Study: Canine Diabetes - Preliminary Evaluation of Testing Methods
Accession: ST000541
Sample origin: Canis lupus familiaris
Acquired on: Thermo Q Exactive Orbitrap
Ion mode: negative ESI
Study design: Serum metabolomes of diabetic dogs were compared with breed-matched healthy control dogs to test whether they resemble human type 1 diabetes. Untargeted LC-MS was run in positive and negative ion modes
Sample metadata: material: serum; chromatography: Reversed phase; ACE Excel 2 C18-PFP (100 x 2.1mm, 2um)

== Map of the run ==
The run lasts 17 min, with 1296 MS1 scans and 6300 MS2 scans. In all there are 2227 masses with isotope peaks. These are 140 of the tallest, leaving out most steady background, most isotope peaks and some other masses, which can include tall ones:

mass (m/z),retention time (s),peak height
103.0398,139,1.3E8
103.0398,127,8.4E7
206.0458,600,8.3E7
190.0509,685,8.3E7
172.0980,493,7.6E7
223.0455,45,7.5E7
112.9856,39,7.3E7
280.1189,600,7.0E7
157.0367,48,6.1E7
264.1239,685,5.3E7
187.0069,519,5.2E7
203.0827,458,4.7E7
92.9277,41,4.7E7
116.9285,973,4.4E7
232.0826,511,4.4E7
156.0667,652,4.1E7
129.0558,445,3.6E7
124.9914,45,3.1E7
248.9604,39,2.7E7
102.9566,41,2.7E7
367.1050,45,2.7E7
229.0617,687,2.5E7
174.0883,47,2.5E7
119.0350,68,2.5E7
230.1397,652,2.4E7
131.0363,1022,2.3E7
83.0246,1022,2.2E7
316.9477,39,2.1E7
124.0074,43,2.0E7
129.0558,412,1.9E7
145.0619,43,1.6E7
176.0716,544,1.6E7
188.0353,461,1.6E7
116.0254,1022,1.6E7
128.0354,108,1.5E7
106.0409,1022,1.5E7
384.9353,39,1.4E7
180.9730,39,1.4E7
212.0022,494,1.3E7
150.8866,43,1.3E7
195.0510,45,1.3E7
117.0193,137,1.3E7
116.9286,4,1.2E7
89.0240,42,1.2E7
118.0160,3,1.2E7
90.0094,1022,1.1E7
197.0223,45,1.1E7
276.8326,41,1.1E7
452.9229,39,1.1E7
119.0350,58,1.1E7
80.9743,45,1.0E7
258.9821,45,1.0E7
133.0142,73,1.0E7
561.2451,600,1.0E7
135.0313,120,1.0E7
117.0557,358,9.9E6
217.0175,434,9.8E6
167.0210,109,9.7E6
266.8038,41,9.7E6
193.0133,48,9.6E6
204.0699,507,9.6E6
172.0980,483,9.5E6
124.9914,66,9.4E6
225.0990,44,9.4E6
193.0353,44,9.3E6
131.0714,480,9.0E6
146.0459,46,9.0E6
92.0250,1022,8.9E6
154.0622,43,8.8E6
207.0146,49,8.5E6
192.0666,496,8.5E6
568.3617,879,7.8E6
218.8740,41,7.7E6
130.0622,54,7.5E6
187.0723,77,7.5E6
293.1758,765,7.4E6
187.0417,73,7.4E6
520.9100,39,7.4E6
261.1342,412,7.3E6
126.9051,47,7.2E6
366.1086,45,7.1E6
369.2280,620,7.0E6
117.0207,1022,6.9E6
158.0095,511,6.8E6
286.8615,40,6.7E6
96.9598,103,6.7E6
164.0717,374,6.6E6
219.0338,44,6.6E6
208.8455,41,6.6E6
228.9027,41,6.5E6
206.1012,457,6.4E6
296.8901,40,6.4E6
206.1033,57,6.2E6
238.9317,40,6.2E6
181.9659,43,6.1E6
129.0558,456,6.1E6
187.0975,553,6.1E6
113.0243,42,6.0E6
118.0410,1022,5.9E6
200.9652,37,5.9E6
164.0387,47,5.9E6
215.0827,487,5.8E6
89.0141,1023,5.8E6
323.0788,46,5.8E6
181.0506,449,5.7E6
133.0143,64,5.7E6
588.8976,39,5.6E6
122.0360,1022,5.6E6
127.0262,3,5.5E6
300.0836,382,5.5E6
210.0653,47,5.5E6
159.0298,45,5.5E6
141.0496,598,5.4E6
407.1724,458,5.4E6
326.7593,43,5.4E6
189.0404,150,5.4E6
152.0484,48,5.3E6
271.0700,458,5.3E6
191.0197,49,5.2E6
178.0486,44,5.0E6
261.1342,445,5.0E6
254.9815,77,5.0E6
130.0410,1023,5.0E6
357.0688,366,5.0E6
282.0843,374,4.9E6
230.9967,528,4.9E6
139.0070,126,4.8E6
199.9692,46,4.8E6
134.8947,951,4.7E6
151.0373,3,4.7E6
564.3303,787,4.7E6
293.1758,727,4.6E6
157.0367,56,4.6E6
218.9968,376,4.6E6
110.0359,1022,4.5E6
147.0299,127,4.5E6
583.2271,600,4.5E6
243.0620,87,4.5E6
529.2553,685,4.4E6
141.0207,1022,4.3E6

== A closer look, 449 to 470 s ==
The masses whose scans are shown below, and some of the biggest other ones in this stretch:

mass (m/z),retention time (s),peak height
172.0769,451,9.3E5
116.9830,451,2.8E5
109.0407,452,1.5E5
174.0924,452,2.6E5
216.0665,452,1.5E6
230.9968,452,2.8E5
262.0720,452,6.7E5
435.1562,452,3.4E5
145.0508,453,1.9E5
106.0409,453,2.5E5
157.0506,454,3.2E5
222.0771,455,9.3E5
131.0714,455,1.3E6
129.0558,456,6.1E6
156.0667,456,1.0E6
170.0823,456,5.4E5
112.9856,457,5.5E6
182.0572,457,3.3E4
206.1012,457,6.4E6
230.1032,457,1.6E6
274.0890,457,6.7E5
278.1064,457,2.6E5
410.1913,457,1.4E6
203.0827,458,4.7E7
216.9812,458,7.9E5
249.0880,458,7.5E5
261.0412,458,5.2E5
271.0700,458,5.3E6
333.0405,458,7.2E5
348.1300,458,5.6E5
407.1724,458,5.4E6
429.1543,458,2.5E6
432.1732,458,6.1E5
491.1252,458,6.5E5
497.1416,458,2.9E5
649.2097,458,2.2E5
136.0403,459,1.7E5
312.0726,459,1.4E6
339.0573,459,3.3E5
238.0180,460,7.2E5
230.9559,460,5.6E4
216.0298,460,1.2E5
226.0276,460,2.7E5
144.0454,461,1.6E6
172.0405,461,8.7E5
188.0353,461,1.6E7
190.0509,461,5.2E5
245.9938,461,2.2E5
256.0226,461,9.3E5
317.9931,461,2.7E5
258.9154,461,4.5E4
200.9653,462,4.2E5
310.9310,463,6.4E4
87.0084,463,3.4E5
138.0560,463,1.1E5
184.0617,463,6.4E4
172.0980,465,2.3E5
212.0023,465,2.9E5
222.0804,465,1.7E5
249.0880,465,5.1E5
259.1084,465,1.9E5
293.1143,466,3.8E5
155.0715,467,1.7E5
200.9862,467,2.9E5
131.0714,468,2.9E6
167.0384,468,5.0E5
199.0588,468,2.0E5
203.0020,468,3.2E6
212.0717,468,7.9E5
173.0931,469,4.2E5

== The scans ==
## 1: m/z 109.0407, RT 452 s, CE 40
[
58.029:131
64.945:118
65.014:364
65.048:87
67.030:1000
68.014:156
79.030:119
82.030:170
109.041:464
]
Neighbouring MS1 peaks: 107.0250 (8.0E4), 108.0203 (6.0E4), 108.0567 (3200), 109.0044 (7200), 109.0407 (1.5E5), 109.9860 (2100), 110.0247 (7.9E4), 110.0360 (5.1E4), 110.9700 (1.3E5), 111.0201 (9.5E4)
C5H5N2O-; most likely C5H6N2O as [M-H]-. No structure assigned. (p = 0.98).
Peak assignments: 109.041 precursor; 82.030 C4H4NO- loss of HCN; 79.030 C4H3N2- loss of CH2O; 68.014 C3H2NO- loss of C2H3N; 67.030 C3H3N2- loss of C2H2O; 65.014 C3HN2- loss of C2H4O
Candidates for C5H6N2O [M-H]-, with the chance of each: N-[(Z)-2-cyanoethenyl]acetamide, CC(=O)NC=CC#N, p=48%; N-(1-cyanoethenyl)acetamide, C=C(C#N)NC(C)=O, p=8%; 1-acetylaziridine-2-carbonitrile, CC(=O)N1CC1C#N, p=4%; 2-(2,5-dihydro-1,2-oxazol-3-yl)acetonitrile, N#CCC1=CCON1, p=3%; other, p=37%

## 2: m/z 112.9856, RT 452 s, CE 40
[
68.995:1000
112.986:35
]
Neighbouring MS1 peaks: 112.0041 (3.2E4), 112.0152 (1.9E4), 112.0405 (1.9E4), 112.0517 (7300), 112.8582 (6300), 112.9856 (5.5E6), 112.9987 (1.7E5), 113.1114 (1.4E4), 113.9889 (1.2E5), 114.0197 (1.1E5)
[M-H]- of C2HF3O2, probably Trifluoroacetic acid, O=C(O)C(F)(F)F. (p = 0.81).
Peak assignments: 112.986 precursor; 68.995 CF3- loss of CO2
Candidates for C2HF3O2 [M-H]-, with the chance of each: Trifluoroacetic acid, O=C(O)C(F)(F)F, p=81%; other, p=19%

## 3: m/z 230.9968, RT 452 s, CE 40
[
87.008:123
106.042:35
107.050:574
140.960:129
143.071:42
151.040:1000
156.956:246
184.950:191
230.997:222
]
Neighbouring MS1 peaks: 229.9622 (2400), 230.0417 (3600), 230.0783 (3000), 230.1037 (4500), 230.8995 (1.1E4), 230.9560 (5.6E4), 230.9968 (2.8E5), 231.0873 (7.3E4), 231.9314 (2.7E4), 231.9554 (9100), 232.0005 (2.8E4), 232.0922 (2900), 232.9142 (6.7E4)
Tentatively 2-[4-(sulfooxy)phenyl]acetic acid, O=C(O)Cc1ccc(OS(=O)(=O)O)cc1 or a related isomer (C8H8O6S, [M-H]-). (p = 0.52).
Peak assignments: 230.997 precursor; 151.040 C8H7O3- loss of SO3; 107.050 C7H7O-; 87.008 C3H3O3-
Candidates for C8H8O6S [M-H]-, with the chance of each: 2-[4-(sulfooxy)phenyl]acetic acid, O=C(O)Cc1ccc(OS(=O)(=O)O)cc1, p=41%; 2-Hydroxyphenylacetic acid sulfate, O=C(O)Cc1ccccc1OS(=O)(=O)O, p=3%; other, p=56%

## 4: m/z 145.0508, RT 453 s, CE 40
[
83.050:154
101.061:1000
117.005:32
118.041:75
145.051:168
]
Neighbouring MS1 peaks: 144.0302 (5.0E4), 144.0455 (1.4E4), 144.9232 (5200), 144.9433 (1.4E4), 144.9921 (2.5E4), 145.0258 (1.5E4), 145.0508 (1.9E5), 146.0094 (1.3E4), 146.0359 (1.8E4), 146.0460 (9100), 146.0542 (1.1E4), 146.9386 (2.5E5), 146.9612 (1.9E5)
Composition C6H9O4-; not identified further. (p = 1.00).
Peak assignments: 145.051 precursor; 101.061 C5H9O2- loss of CO2; 83.050 C5H7O- loss of CH2O3

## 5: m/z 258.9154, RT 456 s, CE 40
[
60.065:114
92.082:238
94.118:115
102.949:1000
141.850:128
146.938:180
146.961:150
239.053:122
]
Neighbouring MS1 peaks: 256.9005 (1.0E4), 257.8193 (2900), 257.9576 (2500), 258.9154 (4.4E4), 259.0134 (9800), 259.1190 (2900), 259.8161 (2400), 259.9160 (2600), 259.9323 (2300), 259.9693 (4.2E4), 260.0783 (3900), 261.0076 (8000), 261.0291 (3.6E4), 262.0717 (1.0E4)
Reads as inorganic or metal-containing ion. This scan alone may not settle the call. (p = 0.78)

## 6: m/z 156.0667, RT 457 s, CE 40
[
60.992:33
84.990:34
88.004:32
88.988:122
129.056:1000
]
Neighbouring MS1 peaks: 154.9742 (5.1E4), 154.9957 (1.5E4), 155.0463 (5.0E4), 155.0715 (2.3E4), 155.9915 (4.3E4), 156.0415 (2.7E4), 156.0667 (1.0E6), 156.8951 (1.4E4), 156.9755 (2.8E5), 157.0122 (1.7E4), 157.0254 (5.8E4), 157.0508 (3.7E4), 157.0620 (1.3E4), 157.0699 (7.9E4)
C7H10NO3-; most likely C7H11NO3 as [M-H]-. No structure assigned. (p = 0.71).
Peak assignments: 129.056 C6H9O3- loss of HCN

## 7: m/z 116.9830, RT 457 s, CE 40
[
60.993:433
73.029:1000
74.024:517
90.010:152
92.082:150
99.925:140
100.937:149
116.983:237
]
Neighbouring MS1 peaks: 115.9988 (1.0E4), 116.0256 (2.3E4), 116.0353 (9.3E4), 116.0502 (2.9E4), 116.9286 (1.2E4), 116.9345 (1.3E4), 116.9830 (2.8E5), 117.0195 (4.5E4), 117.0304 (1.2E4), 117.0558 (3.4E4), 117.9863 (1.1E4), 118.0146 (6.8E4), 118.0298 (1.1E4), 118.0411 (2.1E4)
Best ion formula, uncertain: C3HO5-. Some main peaks are unassigned, so the spectrum may be mixed.

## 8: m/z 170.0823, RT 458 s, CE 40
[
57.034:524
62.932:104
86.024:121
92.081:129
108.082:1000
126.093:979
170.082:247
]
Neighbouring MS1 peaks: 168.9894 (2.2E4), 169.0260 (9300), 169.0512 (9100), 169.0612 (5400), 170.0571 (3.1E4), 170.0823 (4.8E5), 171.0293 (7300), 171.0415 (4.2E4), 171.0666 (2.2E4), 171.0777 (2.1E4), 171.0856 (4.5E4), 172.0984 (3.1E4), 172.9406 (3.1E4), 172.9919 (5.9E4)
C8H12NO3-; most likely C8H13NO3 as [M-H]-. No structure assigned. (p = 0.99).
Peak assignments: 170.082 precursor; 126.093 C7H12NO- loss of CO2; 108.082 C7H10N- loss of CH2O3; 86.024 C3H4NO2- loss of C5H8O; 57.034 C3H5O-
Candidates for C8H13NO3 [M-H]-, with the chance of each: 2-cyclohexyl-2-hydroxyiminoacetic acid, O=C(O)C(=NO)C1CCCCC1, p=13%; other, p=87%

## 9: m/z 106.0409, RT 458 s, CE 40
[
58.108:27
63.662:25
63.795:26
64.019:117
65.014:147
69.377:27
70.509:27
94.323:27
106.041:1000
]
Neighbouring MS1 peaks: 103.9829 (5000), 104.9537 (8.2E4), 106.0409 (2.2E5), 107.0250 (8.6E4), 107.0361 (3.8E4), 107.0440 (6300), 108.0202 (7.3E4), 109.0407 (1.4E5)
C5H4N3-; most likely C5H5N3 as [M-H]-. No structure assigned. (p = 0.98).
Peak assignments: 106.041 precursor; 65.014 C3HN2- loss of C2H3N; 64.019 C4H2N- loss of CH2N2
Candidates for C5H5N3 [M-H]-, with the chance of each: 2-(1-aminoethylidene)propanedinitrile, CC(N)=C(C#N)C#N, p=6%; CC(CC#N)=NC#N (in silico), p=5%; other, p=89%

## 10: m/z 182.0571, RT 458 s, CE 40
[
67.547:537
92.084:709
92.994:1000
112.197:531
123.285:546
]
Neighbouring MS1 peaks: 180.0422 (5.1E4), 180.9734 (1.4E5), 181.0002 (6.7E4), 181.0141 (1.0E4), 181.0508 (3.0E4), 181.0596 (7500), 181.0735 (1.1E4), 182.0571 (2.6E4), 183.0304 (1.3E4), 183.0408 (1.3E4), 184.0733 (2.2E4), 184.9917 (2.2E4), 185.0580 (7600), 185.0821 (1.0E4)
Best ion formula, uncertain: C7H8N3O3-. Another ion of the same compound would help confirm this. Some main peaks are unassigned, so the spectrum may be mixed.

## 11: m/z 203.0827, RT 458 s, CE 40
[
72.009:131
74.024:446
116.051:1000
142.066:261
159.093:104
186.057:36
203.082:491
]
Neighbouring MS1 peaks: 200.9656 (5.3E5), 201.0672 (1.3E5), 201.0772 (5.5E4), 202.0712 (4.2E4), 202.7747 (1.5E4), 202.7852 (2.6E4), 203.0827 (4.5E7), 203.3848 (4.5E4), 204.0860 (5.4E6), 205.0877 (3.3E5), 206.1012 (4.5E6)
[M-H]-, C11H12N2O2, NC(Cc1c[nH]c2ccccc12)C(=O)O, Tryptophan [level 2].
Peak assignments: 203.082 precursor; 186.057 C11H8NO2- loss of NH3; 159.093 C10H11N2- loss of CO2; 142.066 C10H8N- loss of CH3NO2; 116.051 C8H6N- (*c1c[nH]c2ccccc12); 74.024 C2H4NO2- glycinate; 72.009 C2H2NO2-

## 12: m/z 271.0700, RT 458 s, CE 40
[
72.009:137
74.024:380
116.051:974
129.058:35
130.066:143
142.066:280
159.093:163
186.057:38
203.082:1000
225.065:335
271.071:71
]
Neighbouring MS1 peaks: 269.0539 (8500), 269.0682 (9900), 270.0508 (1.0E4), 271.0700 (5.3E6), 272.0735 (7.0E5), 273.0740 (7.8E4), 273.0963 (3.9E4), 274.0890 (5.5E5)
Comes out with scan 11, and the two masses fit one molecule, C11H12N2O2, as [M-H]- there and [M-H+HCOONa]- here. That would make the ion C12H12N2NaO4-.
Peak assignments: 271.071 precursor; 225.065 C11H10N2NaO2- loss of CH2O2; 203.082 C11H11N2O2- loss of CHNaO2; 159.093 C10H11N2-; 142.066 C10H8N-; 130.066 C9H8N-; 116.051 C8H6N-; 74.024 C2H4NO2-; 72.009 C2H2NO2-

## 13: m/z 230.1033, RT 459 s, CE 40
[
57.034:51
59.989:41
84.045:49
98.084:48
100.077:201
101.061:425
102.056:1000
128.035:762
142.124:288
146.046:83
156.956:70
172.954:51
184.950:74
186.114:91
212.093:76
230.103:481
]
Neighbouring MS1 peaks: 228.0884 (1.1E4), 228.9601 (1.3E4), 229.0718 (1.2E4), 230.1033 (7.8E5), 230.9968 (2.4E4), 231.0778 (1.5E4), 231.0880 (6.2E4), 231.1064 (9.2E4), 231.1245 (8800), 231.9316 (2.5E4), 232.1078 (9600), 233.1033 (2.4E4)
Composition C10H16NO5-; not identified further. (p = 1.00). Likely class: Carboxylic acids and derivatives.
Peak assignments: 230.103 precursor; 212.093 C10H14NO4- loss of H2O; 186.114 C9H16NO3- loss of CO2; 146.046 C5H8NO4- loss of C5H8O; 142.124 C8H16NO- loss of C2O4; 128.035 C5H6NO3-; 102.056 C4H8NO2-; 101.061 C5H9O2-; 100.077 C5H10NO-; 84.045 C4H6NO-; 57.034 C3H5O-

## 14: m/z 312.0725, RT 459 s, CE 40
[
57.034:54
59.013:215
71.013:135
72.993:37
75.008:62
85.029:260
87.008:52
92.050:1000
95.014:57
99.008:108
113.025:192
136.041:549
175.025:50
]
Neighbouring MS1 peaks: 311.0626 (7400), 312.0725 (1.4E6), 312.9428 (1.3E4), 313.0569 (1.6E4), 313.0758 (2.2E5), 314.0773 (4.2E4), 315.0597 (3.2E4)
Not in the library, but it fragments like Acetaminophen glucuronide (CC(=O)Nc1ccc(OC2OC(C(=O)O)C(O)C(O)C2O)cc1) offset by -14.0157 = -CH2. 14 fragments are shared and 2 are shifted. Formula C13H15NO8, [M-H]-. The link is tentative.
Peak assignments: 175.025 C6H7O6-; 136.041 C7H6NO2-; 113.025 C5H5O3-; 99.008 C4H3O3-; 95.014 C5H3O2-; 87.008 C3H3O3-; 85.029 C4H5O2-; 75.008 C2H3O3-; 72.993 C2HO3-; 71.013 C3H3O2-; 59.013 C2H3O2-; 57.034 C3H5O-

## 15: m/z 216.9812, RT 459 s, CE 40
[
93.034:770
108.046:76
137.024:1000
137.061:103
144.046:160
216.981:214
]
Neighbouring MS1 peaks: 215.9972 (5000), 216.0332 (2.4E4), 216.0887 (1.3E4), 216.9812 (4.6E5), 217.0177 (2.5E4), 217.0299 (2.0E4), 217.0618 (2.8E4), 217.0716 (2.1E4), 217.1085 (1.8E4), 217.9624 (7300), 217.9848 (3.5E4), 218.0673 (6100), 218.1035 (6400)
Best ion formula, uncertain: C7H5O6S-. (p = 0.80).
Peak assignments: 216.981 precursor; 137.024 C7H5O3- loss of SO3; 93.034 C6H5O-
Candidates for C7H6O6S [M-H]-, with the chance of each: 4-Hydroxybenzoic acid sulfate, O=C(O)c1ccc(OS(=O)(=O)O)cc1, p=11%; 3-Hydroxybenzoic acid sulfate, O=C(O)c1cccc(OS(=O)(=O)O)c1, p=10%; other, p=79%

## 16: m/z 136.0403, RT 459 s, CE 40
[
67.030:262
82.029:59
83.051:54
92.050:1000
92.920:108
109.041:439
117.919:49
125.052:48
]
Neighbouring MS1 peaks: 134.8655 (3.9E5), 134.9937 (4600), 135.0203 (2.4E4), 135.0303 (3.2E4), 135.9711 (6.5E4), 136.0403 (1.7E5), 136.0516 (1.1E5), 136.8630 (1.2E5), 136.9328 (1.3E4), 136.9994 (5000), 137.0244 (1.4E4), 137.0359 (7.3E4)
Elutes with scan 14, whose fragments include this mass, so it may be a piece broken off in the ion source. Without that clue: C7H6NO2-; most likely C7H7NO2 as [M-H]-. No structure assigned. (p = 0.98).
Peak assignments: 92.050 C6H6N- loss of CO2; 82.029 C4H4NO- loss of C3H2O
Candidates for C7H7NO2 [M-H]-, with the chance of each: 2-Aminobenzoic acid, Nc1ccccc1C(=O)O, p=22%; phenylcarbamic acid, O=C(O)Nc1ccccc1, p=6%; 4-aminobenzoic acid, Nc1ccc(C(=O)O)cc1, p=4%; 3-Pyridylacetic acid, O=C(O)Cc1cccnc1, p=4%; other, p=64%

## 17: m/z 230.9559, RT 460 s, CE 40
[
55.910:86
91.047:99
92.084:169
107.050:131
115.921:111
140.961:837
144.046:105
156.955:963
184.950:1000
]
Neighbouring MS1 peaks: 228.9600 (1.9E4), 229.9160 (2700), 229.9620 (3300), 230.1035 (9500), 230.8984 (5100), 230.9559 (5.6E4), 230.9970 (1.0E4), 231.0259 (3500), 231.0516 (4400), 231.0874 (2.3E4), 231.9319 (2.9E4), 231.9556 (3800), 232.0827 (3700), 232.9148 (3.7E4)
Reads as inorganic or metal-containing ion. This scan alone may not settle the call. (p = 0.78)

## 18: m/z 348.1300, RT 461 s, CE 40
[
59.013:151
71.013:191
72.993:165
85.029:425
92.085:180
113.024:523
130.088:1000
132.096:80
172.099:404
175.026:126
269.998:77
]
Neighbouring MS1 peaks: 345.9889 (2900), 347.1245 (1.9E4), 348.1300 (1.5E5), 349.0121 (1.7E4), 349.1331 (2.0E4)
C14H22NO9-; most likely C14H23NO9 as [M-H]-. No structure assigned. (p = 0.99).
Peak assignments: 172.099 C8H14NO3-; 130.088 C6H12NO2-; 113.024 C5H5O3-; 85.029 C4H5O2-; 72.993 C2HO3-; 71.013 C3H3O2-; 59.013 C2H3O2-

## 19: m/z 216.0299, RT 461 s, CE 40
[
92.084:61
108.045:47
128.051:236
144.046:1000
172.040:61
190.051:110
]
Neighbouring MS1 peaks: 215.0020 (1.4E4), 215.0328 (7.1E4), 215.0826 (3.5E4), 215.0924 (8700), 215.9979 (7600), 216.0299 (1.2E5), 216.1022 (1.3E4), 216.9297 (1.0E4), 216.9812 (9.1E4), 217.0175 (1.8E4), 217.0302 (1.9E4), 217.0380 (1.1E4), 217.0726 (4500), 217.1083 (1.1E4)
C11H6NO4-; most likely C11H7NO4 as [M-H]-. No structure assigned. (p = 0.98). Likely class: Quinolines and derivatives.
Peak assignments: 172.040 C10H6NO2- loss of CO2; 144.046 C9H6NO- loss of C2O3; 128.051 C9H6N- loss of C2O4

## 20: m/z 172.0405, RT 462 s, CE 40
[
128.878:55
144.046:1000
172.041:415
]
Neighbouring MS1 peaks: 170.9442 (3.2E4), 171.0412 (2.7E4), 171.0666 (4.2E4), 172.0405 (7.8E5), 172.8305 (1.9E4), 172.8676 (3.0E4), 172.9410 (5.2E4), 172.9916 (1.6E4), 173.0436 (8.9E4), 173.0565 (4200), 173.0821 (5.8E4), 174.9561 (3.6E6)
C10H6NO2-; most likely C10H7NO2 as [M-H]-. No structure assigned. (p = 0.94).
Peak assignments: 172.041 precursor; 144.046 C9H6NO- loss of CO
Candidates for C10H7NO2 [M-H]-, with the chance of each: 4-hydroxy-1-iminonaphthalen-2-one, N=C1C(=O)C=C(O)c2ccccc21, p=15%; 8-Hydroxyquinoline-2-carboxaldehyde, O=Cc1ccc2cccc(O)c2n1, p=4%; 4-Hydroxyquinoline-2-carbaldehyde, O=Cc1cc(=O)c2ccccc2[nH]1, p=3%; other, p=78%

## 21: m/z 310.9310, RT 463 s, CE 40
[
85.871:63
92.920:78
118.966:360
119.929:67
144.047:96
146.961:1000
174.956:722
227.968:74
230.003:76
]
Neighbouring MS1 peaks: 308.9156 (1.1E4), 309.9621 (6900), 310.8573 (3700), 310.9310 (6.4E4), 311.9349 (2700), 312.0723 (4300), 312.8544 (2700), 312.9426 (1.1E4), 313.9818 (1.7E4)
Reads as inorganic or metal-containing ion. This scan alone may not settle the call. (p = 0.78)

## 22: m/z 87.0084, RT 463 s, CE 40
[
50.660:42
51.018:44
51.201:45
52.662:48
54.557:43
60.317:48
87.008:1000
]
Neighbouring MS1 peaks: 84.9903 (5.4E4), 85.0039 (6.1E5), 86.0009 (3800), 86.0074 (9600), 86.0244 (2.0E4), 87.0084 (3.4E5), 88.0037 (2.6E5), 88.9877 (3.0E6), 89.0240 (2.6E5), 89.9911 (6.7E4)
Best ion formula, uncertain: C3H3O3-. Possibly formed in the source.

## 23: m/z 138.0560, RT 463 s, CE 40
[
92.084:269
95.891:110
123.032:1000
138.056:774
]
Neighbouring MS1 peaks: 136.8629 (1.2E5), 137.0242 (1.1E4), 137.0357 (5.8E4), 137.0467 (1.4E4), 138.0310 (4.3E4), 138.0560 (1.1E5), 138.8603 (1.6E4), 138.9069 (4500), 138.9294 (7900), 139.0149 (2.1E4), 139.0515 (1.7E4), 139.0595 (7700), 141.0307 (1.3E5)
C7H8NO2-; most likely C7H9NO2 as [M-H]-. No structure assigned. (p = 0.93).
Peak assignments: 138.056 precursor; 123.032 C6H5NO2-•

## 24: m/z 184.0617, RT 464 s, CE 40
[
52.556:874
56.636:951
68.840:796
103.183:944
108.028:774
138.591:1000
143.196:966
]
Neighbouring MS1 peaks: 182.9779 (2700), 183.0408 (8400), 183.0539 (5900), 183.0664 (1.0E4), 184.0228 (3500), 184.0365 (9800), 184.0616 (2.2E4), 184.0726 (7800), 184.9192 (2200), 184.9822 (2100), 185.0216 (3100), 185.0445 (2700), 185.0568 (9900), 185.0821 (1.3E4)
Composition C8H10NO4-; not identified further. This scan alone may not settle the call. Some main peaks are unassigned, so the spectrum may be mixed.

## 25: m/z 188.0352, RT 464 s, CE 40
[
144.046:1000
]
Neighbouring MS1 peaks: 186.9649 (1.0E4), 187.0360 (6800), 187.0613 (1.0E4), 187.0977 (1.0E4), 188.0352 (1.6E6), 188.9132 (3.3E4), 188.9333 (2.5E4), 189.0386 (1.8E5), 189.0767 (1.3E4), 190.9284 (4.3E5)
C10H6NO3-; most likely C10H7NO3 as [M-H]-. No structure assigned. (p = 0.99).
Peak assignments: 144.046 C9H6NO- loss of CO2
Candidates for C10H7NO3 [M-H]-, with the chance of each: Kynurenic acid, O=C(O)c1cc(=O)c2ccccc2[nH]1, p=36%; 4-oxo-1H-quinoline-3-carboxylic acid, O=C(O)c1cnc2ccccc2c1O, p=4%; other, p=60%

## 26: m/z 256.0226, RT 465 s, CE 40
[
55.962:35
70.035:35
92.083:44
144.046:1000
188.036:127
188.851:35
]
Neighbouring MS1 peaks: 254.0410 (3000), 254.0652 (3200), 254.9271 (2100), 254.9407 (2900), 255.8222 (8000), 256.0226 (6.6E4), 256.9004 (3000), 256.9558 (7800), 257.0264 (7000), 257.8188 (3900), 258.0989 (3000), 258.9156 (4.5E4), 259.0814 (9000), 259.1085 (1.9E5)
Comes out with scan 25, and together they fit one molecule, C10H7NO3, as [M-H]- there and [M-H+HCOONa]- here. The ion is then C11H7NNaO5-.
Peak assignments: 144.046 C9H6NO-

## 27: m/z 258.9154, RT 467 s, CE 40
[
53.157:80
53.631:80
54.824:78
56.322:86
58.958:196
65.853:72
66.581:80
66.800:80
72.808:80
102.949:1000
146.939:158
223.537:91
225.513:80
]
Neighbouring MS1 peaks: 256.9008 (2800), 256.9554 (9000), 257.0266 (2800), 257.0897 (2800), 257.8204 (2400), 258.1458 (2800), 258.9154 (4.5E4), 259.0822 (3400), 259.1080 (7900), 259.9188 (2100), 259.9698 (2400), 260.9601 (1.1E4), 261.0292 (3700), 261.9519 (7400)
Reads as inorganic or metal-containing ion. (p = 0.80)

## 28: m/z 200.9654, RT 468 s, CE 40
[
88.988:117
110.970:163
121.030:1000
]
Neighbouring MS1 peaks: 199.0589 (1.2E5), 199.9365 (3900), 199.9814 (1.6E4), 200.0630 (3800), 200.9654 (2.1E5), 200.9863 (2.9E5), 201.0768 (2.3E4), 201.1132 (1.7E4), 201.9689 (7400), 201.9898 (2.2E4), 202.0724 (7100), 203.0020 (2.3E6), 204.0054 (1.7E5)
Reads as inorganic or metal-containing ion. This scan alone may not settle the call. (p = 0.78) The spectrum may be mixed.

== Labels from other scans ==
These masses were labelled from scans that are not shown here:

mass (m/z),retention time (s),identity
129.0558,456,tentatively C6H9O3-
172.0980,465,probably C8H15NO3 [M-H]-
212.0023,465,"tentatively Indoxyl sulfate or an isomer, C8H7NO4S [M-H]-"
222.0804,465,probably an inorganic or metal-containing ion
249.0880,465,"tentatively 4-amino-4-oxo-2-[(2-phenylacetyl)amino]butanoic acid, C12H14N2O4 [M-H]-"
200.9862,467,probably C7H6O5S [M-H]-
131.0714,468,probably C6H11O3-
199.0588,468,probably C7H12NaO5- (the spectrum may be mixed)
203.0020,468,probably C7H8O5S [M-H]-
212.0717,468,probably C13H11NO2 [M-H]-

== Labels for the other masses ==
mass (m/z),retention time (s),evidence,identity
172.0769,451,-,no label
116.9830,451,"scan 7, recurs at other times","tentatively C3HO5- (the spectrum may be mixed) (perhaps background, or a peak's tail)"
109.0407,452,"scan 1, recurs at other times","probably C5H6N2O [M-H]- (perhaps background, or a peak's tail)"
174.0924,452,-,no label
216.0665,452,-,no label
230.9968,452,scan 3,"tentatively 2-[4-(sulfooxy)phenyl]acetic acid or an isomer, C8H8O6S [M-H]-"
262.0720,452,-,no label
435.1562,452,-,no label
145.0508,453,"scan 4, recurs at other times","C6H9O4- (perhaps background, or a peak's tail)"
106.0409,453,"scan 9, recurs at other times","probably C5H5N3 [M-H]- (perhaps background, or a peak's tail)"
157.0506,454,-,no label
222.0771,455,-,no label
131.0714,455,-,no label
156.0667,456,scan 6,probably C7H11NO3 [M-H]-
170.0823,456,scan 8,probably C8H13NO3 [M-H]-
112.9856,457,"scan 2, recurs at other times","likely Trifluoroacetic acid, C2HF3O2 [M-H]-, usually a lab contaminant (perhaps background, or a peak's tail)"
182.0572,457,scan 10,tentatively C7H8N3O3- (the spectrum may be mixed)
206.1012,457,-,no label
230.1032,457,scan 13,C10H16NO5-
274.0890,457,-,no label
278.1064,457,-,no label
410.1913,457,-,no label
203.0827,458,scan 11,"putatively Tryptophan, C11H12N2O2 [M-H]-"
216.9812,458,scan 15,tentatively C7H5O6S-
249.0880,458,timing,probably [M+HCOO]- of the molecule that gives 203.0827 (putatively Tryptophan)
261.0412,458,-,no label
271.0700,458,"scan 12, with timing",probably [M-H+HCOONa]- of the molecule that gives 203.0827 (putatively Tryptophan)
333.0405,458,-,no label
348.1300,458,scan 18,probably C14H23NO9 [M-H]-
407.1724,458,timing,probably [2M-H]- of the molecule that gives 203.0827 (putatively Tryptophan)
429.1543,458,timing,probably [2M+Na-2H]- of the molecule that gives 203.0827 (putatively Tryptophan)
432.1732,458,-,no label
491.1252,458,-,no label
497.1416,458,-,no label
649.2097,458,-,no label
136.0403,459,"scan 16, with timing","C7H6NO2-, probably an in-source fragment of the molecule that gives 312.0726 (C13H15NO8)"
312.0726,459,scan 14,probably C13H15NO8 [M-H]-
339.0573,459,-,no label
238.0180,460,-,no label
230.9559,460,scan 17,probably an inorganic or metal-containing ion
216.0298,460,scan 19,probably C11H7NO4 [M-H]-
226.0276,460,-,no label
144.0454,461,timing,probably an in-source fragment of the molecule that gives 188.0353 (C10H7NO3)
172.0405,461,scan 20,probably C10H7NO2 [M-H]-
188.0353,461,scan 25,probably C10H7NO3 [M-H]-
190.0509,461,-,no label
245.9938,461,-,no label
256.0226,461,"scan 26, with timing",probably [M-H+HCOONa]- of the molecule that gives 188.0353 (C10H7NO3)
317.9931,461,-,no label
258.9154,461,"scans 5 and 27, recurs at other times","probably an inorganic or metal-containing ion (perhaps background, or a peak's tail)"
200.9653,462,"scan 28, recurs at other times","probably an inorganic or metal-containing ion (perhaps background, or a peak's tail)"
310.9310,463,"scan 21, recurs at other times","probably an inorganic or metal-containing ion (perhaps background, or a peak's tail)"
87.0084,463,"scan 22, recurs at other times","tentatively C3H3O3- (perhaps background, or a peak's tail)"
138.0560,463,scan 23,probably C7H9NO2 [M-H]-
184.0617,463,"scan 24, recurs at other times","probably C8H10NO4- (the spectrum may be mixed) (perhaps background, or a peak's tail)"
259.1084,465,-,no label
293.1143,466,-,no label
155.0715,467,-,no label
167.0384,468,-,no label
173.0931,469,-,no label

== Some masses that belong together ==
- At 458 s, 5 masses probably come from one molecule, putatively Tryptophan (C11H12N2O2): 203.0827 [M-H]-, 249.0880 [M+HCOO]-, 271.0700 [M-H+HCOONa]-, 407.1724 [2M-H]- and 429.1543 [2M+Na-2H]-.
- At 459 s, 2 masses probably come from one molecule, C13H15NO8: 312.0726 [M-H]- and 136.0403 fragment.
- At 461 s, 3 masses probably come from one molecule, C10H7NO3: 188.0353 [M-H]-, 256.0226 [M-H+HCOONa]- and 144.0454 fragment.